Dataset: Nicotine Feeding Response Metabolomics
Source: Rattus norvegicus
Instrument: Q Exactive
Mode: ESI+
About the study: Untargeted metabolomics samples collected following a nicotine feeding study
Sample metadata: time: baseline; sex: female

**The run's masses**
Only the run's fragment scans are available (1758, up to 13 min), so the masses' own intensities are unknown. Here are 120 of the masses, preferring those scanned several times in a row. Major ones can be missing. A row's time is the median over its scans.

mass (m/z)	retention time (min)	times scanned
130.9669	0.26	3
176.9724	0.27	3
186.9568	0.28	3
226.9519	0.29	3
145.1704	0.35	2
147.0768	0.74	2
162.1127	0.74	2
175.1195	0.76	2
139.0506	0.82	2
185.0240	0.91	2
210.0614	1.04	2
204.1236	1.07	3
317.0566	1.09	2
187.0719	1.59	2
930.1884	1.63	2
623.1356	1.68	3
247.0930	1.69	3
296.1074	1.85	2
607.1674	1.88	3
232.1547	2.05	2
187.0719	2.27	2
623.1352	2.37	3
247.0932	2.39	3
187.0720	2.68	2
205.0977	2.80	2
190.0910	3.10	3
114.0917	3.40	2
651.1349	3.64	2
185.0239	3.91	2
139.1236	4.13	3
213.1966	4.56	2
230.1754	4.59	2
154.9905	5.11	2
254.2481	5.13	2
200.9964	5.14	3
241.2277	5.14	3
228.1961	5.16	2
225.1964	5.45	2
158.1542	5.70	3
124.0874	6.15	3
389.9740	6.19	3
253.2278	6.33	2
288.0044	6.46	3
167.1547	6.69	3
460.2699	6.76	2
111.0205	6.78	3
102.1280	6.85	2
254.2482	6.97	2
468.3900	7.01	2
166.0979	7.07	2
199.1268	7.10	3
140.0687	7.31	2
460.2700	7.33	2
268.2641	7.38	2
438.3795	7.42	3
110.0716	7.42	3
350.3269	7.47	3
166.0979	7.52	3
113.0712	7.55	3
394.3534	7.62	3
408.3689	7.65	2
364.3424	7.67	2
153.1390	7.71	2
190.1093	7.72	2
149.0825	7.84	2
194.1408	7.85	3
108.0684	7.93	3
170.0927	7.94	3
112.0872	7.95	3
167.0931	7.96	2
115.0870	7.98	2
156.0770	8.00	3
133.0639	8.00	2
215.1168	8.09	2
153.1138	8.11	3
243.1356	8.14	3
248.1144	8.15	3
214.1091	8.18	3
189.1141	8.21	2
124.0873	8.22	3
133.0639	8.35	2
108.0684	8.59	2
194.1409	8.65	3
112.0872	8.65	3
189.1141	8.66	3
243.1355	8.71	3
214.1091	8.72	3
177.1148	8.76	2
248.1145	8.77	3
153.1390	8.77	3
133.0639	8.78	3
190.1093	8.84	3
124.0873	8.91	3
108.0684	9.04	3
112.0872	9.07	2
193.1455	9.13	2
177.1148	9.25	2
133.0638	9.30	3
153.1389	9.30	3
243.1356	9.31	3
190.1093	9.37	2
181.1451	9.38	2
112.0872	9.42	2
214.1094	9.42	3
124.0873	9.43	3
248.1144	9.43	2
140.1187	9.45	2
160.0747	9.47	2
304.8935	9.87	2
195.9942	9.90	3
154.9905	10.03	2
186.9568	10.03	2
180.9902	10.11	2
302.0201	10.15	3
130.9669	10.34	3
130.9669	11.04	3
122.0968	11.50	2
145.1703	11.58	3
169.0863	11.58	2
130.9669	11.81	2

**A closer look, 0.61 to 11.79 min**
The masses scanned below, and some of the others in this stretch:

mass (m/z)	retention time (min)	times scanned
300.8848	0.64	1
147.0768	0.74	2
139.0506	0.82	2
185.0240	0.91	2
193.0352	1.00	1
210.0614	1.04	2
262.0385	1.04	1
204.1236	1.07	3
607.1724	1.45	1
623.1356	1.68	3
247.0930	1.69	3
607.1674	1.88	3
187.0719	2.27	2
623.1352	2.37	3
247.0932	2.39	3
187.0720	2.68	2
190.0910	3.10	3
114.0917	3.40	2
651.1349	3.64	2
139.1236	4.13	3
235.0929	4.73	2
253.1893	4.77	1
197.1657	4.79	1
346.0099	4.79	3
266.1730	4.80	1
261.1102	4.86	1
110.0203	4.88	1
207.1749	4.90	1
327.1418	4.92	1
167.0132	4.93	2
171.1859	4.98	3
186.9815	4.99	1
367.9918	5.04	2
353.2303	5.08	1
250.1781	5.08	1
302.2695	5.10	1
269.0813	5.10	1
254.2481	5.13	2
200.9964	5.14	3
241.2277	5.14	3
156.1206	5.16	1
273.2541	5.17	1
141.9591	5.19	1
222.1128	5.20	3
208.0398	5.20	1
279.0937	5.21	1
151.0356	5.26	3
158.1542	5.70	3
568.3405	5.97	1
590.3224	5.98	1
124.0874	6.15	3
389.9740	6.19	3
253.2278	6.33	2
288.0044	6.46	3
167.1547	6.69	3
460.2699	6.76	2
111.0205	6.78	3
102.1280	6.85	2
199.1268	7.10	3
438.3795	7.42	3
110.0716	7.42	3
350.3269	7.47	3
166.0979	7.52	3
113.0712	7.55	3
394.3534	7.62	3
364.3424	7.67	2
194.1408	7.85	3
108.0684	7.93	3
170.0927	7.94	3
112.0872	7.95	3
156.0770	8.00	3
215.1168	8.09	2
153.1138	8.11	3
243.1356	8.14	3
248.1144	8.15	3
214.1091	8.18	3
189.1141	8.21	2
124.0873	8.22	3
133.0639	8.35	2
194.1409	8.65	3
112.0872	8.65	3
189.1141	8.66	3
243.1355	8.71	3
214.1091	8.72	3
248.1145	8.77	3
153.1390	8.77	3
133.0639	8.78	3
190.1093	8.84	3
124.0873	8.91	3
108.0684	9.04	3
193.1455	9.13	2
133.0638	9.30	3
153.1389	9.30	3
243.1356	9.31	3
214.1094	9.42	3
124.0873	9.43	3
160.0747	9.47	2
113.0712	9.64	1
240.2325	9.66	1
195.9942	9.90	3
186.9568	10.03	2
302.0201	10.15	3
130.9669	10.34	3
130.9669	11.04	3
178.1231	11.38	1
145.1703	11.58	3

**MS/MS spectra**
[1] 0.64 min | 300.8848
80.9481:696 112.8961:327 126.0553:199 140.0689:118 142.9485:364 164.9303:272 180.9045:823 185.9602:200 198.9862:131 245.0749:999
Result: Unknown.

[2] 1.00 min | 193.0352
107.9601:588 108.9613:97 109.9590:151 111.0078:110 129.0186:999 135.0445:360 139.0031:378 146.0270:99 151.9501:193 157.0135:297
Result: Likely Citric acid, O=C(O)CC(O)(CC(=O)O)C(=O)O (C6H8O7, [M+H]+). Estimated probability 0.81. Class: Carboxylic acids and derivatives. This scan alone may not settle the call.
Ranked candidates for C6H8O7 [M+H]+: Citric acid, O=C(O)CC(O)(CC(=O)O)C(=O)O, p=81%; other, p=19%
Peaks: 111.0078 C5H3O3+; 129.0186 C5H5O4+; 157.0135 C6H5O5+

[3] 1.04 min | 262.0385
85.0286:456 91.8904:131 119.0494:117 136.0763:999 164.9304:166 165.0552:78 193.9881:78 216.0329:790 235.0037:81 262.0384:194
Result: Tentatively tyrosine O-sulfate, NC(Cc1ccc(OS(=O)(=O)O)cc1)C(=O)O (C9H11NO6S, [M+H]+). Estimated probability 0.63. Class: Carboxylic acids and derivatives.
Ranked candidates for C9H11NO6S [M+H]+: tyrosine O-sulfate, NC(Cc1ccc(OS(=O)(=O)O)cc1)C(=O)O, p=63%; N-sulfotyrosine, O=C(O)C(Cc1ccc(O)cc1)NS(=O)(=O)O, p=7%; other, p=30%
Peaks: 85.0286 C4H5O2+; 119.0494 C8H7O+; 136.0763 C8H10NO+; 165.0552 C9H9O3+; 216.0329 C8H10NO4S+; 262.0384 precursor

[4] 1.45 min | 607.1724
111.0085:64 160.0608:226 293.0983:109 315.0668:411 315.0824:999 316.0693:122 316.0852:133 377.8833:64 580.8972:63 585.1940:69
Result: [2M+Na]+ of C10H16N2O8; a weak lead is EDTA, O=C(O)CN(CCN(CC(=O)O)CC(=O)O)CC(=O)O or something close to it. Another ion of the same compound would help confirm this. Estimated probability 0.51.
Peaks: 111.0085 C5H3O3+; 160.0608 C6H10NO4+; 293.0983 C10H17N2O8+; 315.0824 C12H15N2O8+

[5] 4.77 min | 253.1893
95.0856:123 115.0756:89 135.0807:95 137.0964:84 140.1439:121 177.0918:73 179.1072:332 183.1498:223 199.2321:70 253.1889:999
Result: By mass alone: 140.1439 C9H18N+, 115.0756 C6H11O2+, 95.0856 C7H11+.

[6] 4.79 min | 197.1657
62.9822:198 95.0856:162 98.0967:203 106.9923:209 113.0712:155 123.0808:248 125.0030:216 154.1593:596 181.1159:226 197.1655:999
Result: Losses from the precursor: HNCO to 154.1593. By mass alone: 154.1593 C10H20N+, 123.0808 C8H11O+, 113.0712 C5H9N2O+, 98.0967 C6H12N+, 95.0856 C7H11+.

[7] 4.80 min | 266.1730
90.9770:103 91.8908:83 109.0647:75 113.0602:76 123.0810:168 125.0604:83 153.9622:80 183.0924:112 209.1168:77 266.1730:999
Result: The ion is C13H25NNaO3+. Another ion of the same compound would help confirm this.

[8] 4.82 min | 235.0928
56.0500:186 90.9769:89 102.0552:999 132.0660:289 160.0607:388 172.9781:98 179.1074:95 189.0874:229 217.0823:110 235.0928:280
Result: Tentatively Ethylenediaminetriacetic acid, O=C(O)CNCCN(CC(=O)O)CC(=O)O (C8H14N2O6, [M+H]+). Estimated probability 0.68. Class: Carboxylic acids and derivatives.
Ranked candidates for C8H14N2O6 [M+H]+: Ethylenediaminetriacetic acid, O=C(O)CNCCN(CC(=O)O)CC(=O)O, p=68%; other, p=32%
Peaks: 56.0500 C3H6N+; 102.0552 C4H8NO2+; 132.0660 C5H10NO3+; 160.0607 C6H10NO4+; 189.0874 C7H13N2O4+; 217.0823 C8H13N2O5+; 235.0928 precursor

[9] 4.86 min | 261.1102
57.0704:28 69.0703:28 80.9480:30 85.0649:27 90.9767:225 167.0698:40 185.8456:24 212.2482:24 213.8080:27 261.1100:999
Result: The ion is C13H18NaO4+. Another ion of the same compound would help confirm this.

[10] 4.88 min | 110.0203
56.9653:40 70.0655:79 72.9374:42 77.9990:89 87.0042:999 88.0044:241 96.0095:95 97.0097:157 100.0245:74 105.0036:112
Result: Likely inorganic or metal-containing ion. Estimated probability 0.91.

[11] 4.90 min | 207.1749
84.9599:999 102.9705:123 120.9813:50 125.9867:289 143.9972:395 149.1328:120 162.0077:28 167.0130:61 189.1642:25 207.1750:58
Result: Best ion formula, uncertain: C14H23O+. This scan alone may not settle the call. Much of the strong signal is not assigned to this ion.

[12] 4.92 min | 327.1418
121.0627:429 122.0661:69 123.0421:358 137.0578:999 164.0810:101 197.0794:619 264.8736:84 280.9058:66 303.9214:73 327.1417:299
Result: Best ion formula, uncertain: C14H24NaO7+. Estimated probability 0.57.
Peaks: 121.0627 C6H10NaO+; 123.0421 C5H8NaO2+; 137.0578 C6H10NaO2+; 197.0794 C8H14NaO4+; 327.1417 precursor

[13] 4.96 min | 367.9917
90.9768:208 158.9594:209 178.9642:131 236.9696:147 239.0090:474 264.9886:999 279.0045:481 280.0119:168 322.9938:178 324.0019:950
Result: Likely metal adduct ion. Estimated probability 0.78.

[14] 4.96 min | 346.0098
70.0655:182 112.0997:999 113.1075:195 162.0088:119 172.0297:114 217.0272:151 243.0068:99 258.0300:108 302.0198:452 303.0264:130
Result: Losses from the precursor: CO2 to 302.0198. By mass alone: 113.1075 C6H13N2+, 70.0655 C4H8N+.

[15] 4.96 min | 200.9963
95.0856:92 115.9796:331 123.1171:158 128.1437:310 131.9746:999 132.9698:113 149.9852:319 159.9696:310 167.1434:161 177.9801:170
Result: Likely inorganic or metal-containing ion. Estimated probability 0.80.

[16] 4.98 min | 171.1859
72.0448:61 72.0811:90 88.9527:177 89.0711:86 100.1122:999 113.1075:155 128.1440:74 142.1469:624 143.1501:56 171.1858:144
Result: Likely formula C10H22N2 ([M+H]+, ion C10H23N2+). Estimated probability 0.89.
Ranked candidates for C10H22N2 [M+H]+: N,N,N',N'-tetraethylethene-1,2-diamine, CCN(C=CN(CC)CC)CC, p=15%; other, p=85%
Peaks: 72.0811 C4H10N+; 100.1122 C6H14N+; 113.1075 C6H13N2+; 128.1440 C8H18N+; 171.1858 precursor

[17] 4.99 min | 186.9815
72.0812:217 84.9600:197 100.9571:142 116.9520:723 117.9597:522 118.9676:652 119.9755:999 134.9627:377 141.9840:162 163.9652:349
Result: Likely inorganic or metal-containing ion. This scan alone may not settle the call. Estimated probability 0.78.

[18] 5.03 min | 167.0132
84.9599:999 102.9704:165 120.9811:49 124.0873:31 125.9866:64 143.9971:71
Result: Likely inorganic or metal-containing ion. Estimated probability 0.80.

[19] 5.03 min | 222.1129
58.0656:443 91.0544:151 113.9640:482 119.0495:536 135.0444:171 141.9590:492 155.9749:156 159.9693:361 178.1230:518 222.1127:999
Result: Best ion formula, uncertain: C12H16NO3+. Estimated probability 0.85.
Peaks: 58.0656 C3H8N+; 91.0544 C7H7+; 119.0495 C8H7O+; 135.0444 C8H7O2+; 178.1230 C11H16NO+; 222.1127 precursor

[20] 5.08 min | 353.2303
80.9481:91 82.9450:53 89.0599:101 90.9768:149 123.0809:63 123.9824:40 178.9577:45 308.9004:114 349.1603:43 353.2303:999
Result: The ion is C18H34NaO5+. Another ion of the same compound would help confirm this.

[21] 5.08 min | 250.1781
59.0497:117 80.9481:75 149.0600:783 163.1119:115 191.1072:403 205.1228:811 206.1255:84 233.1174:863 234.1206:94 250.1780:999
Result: The ion is C13H25NNaO2+. Another ion of the same compound would help confirm this. Much of the strong signal is not assigned to this ion.

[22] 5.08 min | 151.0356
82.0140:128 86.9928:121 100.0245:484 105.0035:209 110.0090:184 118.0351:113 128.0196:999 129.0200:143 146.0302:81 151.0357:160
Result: Probably not a sample metabolite as such: magnesium adduct ion, MgC5H7N2O2+. Estimated probability 0.79.

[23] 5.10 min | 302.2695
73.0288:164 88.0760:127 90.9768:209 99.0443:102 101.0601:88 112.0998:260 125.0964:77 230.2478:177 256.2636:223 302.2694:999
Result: Likely formula C17H35NO3 ([M+H]+, ion C17H36NO3+). This scan alone may not settle the call. Estimated probability 0.76.
Peaks: 73.0288 C3H5O2+; 88.0760 C4H10NO+; 99.0443 C5H7O2+; 101.0601 C5H9O2+; 125.0964 C8H13O+; 230.2478 C14H32NO+; 256.2636 C16H34NO+; 302.2694 precursor

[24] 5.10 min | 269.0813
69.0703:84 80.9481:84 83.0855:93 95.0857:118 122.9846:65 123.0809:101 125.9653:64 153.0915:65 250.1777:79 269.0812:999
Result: Best ion formula, uncertain: C16H13O4+. This scan alone may not settle the call.

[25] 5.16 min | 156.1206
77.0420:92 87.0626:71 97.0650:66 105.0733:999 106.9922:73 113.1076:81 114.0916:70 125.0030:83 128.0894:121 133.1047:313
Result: Losses from the precursor: C2H4 to 128.0894.

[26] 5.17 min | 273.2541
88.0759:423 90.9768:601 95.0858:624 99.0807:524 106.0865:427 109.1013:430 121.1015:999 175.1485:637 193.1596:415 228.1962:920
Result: Best ion formula, uncertain: C15H33N2O2+. The call may need more than this one scan. Estimated probability 0.58.
Peaks: 88.0759 C4H10NO+; 95.0858 C7H11+; 99.0807 C6H11O+; 106.0865 C4H12NO2+; 109.1013 C8H13+; 121.1015 C9H13+; 228.1962 C13H26NO2+

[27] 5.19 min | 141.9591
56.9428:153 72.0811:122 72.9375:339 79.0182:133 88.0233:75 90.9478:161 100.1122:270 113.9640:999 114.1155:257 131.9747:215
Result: Likely inorganic or metal-containing ion. Estimated probability 0.80.

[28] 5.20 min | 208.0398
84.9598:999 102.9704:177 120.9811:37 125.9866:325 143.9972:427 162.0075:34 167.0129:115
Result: Probably not a sample metabolite as such: calcium adduct ion, CaC7H10N3O2+. Estimated probability 0.80.

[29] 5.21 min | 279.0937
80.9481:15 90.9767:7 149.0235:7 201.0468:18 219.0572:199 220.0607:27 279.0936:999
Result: Best ion formula, uncertain: C18H16OP+.

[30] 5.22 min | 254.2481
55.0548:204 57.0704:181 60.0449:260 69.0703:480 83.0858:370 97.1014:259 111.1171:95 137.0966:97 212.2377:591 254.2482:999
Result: Likely formula C16H31NO ([M+H]+, ion C16H32NO+). Estimated probability 0.78.
Peaks: 55.0548 C4H7+; 57.0704 C4H9+; 60.0449 C2H6NO+; 69.0703 C5H9+; 83.0858 C6H11+; 97.1014 C7H13+; 111.1171 C8H15+; 137.0966 C9H13O+; 212.2377 C14H30N+; 254.2482 precursor

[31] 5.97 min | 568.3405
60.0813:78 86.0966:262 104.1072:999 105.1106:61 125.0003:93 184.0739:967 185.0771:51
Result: Lipid: LPC 22:6 (C30H50NO7P, [M+H]+).
Peaks: 60.0813 C3H10N+; 86.0966 C5H12N+; 104.1072 C5H14NO+; 125.0003 C2H6O4P+; 184.0739 C5H15NO4P+

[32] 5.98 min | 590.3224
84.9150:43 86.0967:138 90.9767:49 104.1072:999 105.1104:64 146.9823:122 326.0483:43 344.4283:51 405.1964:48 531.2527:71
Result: Comes out with scan 31, and the two masses fit one molecule, C30H50NO7P, as [M+H]+ there and [M+Na]+ here. Tentatively the lipid LPC 22:6 (C30H50NO7P, [M+Na]+). This scan alone may not settle the call. Estimated probability 0.65.
Peaks: 86.0967 C5H12N+; 104.1072 C5H14NO+; 146.9823 C2H5NaO4P+

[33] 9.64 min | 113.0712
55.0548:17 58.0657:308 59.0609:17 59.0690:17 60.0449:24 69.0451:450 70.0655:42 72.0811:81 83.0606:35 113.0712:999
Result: Likely formula C5H8N2O ([M+H]+, ion C5H9N2O+). Estimated probability 0.92.
Ranked candidates for C5H8N2O [M+H]+: OCCn1ccnc1, p=24%; other, p=76%
Peaks: 58.0657 C3H8N+; 60.0449 C2H6NO+; 69.0451 C3H5N2+; 70.0655 C4H8N+; 83.0606 C4H7N2+; 113.0712 precursor

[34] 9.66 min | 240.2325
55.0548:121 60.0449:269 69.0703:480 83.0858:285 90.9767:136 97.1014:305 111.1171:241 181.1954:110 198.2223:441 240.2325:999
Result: The ion is C15H30NO+. Estimated probability 1.00.
Peaks: 55.0548 C4H7+; 60.0449 C2H6NO+; 69.0703 C5H9+; 83.0858 C6H11+; 97.1014 C7H13+; 111.1171 C8H15+; 181.1954 C13H25+; 198.2223 C13H28N+; 240.2325 precursor

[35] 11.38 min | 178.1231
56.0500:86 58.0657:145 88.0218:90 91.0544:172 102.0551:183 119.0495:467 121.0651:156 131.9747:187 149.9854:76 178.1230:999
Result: The ion is C11H16NO+. Estimated probability 0.99.
Peaks: 56.0500 C3H6N+; 58.0657 C3H8N+; 91.0544 C7H7+; 119.0495 C8H7O+; 121.0651 C8H9O+; 178.1230 precursor

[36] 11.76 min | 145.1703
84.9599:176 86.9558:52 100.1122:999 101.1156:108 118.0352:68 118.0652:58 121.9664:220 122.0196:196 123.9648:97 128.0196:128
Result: Likely formula C8H20N2 ([M+H]+, ion C8H21N2+). Estimated probability 0.92. Class: Organonitrogen compounds.
Peaks: 100.1122 C6H14N+

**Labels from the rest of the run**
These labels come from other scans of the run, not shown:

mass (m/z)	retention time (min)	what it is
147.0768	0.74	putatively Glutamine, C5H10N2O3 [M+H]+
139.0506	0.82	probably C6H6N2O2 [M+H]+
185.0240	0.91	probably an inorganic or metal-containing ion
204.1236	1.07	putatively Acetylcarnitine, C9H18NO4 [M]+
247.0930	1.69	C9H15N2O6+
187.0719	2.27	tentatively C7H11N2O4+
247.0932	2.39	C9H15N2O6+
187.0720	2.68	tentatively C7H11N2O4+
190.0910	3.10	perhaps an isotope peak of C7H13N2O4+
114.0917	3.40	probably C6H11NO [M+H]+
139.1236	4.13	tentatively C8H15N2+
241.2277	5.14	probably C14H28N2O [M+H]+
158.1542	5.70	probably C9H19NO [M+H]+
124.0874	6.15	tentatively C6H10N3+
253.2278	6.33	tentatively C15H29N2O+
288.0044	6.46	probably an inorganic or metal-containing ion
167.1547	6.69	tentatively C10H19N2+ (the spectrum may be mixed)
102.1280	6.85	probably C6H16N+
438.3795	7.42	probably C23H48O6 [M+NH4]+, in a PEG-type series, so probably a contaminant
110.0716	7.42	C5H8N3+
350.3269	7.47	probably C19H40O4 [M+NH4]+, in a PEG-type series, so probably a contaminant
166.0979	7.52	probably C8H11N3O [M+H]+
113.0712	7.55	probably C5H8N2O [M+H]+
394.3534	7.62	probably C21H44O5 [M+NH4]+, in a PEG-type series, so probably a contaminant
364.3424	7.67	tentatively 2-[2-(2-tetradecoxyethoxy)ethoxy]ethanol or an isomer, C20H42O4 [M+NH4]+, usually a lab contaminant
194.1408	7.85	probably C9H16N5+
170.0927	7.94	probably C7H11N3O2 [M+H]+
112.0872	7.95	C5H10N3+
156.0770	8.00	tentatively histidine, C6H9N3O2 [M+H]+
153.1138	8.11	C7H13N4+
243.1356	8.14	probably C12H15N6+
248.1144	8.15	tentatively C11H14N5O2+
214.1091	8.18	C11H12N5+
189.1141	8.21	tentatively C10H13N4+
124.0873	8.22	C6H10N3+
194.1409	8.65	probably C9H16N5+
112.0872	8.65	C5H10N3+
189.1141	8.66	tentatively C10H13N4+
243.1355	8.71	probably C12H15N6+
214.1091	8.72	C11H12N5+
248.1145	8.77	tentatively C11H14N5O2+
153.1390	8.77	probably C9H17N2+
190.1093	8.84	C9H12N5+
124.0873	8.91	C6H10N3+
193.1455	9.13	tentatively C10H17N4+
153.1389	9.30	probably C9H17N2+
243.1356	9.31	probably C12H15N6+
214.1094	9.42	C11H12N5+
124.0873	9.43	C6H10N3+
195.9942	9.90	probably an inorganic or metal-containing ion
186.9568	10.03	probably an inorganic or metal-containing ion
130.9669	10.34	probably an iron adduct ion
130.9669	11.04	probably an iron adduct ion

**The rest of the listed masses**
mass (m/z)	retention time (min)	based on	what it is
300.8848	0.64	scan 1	unknown
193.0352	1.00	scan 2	likely Citric acid, C6H8O7 [M+H]+
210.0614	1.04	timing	probably [M+NH4]+ of the molecule that gives 193.0352 (likely Citric acid)
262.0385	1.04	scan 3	tentatively tyrosine O-sulfate, C9H11NO6S [M+H]+
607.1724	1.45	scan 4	tentatively EDTA or an isomer, C10H16N2O8 [2M+Na]+, usually a lab contaminant
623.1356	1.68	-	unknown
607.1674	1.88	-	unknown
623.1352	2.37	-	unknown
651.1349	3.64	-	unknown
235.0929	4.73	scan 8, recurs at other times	tentatively Ethylenediaminetriacetic acid, C8H14N2O6 [M+H]+ (perhaps background, or a peak's tail)
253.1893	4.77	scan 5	unknown
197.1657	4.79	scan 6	unknown
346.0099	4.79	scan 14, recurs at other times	unknown (perhaps background, or a peak's tail)
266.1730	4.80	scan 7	probably C13H25NNaO3+
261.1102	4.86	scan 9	probably C13H18NaO4+
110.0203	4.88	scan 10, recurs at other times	probably an inorganic or metal-containing ion (perhaps background, or a peak's tail)
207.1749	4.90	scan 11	tentatively C14H23O+ (the spectrum may be mixed)
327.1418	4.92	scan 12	tentatively C14H24NaO7+
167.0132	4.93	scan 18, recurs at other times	probably an inorganic or metal-containing ion (perhaps background, or a peak's tail)
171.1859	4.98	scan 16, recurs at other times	probably C10H22N2 [M+H]+ (perhaps background, or a peak's tail)
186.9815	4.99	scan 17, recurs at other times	probably an inorganic or metal-containing ion (perhaps background, or a peak's tail)
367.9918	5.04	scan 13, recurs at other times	probably a metal adduct ion (perhaps background, or a peak's tail)
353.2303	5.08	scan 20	probably C18H34NaO5+
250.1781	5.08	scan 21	probably C13H25NNaO2+ (the spectrum may be mixed)
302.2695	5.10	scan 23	probably C17H35NO3 [M+H]+
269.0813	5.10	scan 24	tentatively C16H13O4+
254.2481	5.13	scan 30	probably C16H31NO [M+H]+
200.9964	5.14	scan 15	probably an inorganic or metal-containing ion
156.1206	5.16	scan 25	unknown
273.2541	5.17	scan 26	tentatively C15H33N2O2+
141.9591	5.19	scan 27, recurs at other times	probably an inorganic or metal-containing ion (perhaps background, or a peak's tail)
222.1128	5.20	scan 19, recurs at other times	tentatively C12H16NO3+ (perhaps background, or a peak's tail)
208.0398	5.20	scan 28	probably a calcium adduct ion
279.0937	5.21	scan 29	tentatively C18H16OP+
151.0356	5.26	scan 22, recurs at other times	probably a magnesium adduct ion (perhaps background, or a peak's tail)
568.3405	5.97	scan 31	LPC 22:6, C30H50NO7P [M+H]+
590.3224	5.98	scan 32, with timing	probably [M+Na]+ of the molecule that gives 568.3405 (LPC 22:6)
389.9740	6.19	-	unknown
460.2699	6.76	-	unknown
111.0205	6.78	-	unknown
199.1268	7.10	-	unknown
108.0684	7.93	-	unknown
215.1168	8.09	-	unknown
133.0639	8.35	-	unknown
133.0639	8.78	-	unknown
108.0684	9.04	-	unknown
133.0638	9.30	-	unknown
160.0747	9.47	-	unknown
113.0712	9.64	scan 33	probably C5H8N2O [M+H]+
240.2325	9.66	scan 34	C15H30NO+
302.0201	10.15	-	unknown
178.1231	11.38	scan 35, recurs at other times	C11H16NO+ (perhaps background, or a peak's tail)
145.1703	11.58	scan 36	probably C8H20N2 [M+H]+

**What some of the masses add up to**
- At 1.00 min, 2 masses probably come from one molecule, likely Citric acid (C6H8O7): 193.0352 [M+H]+ and 210.0614 [M+NH4]+.
- At 5.97 min, 2 masses probably come from one molecule, LPC 22:6 (C30H50NO7P): 568.3405 [M+H]+ and 590.3224 [M+Na]+.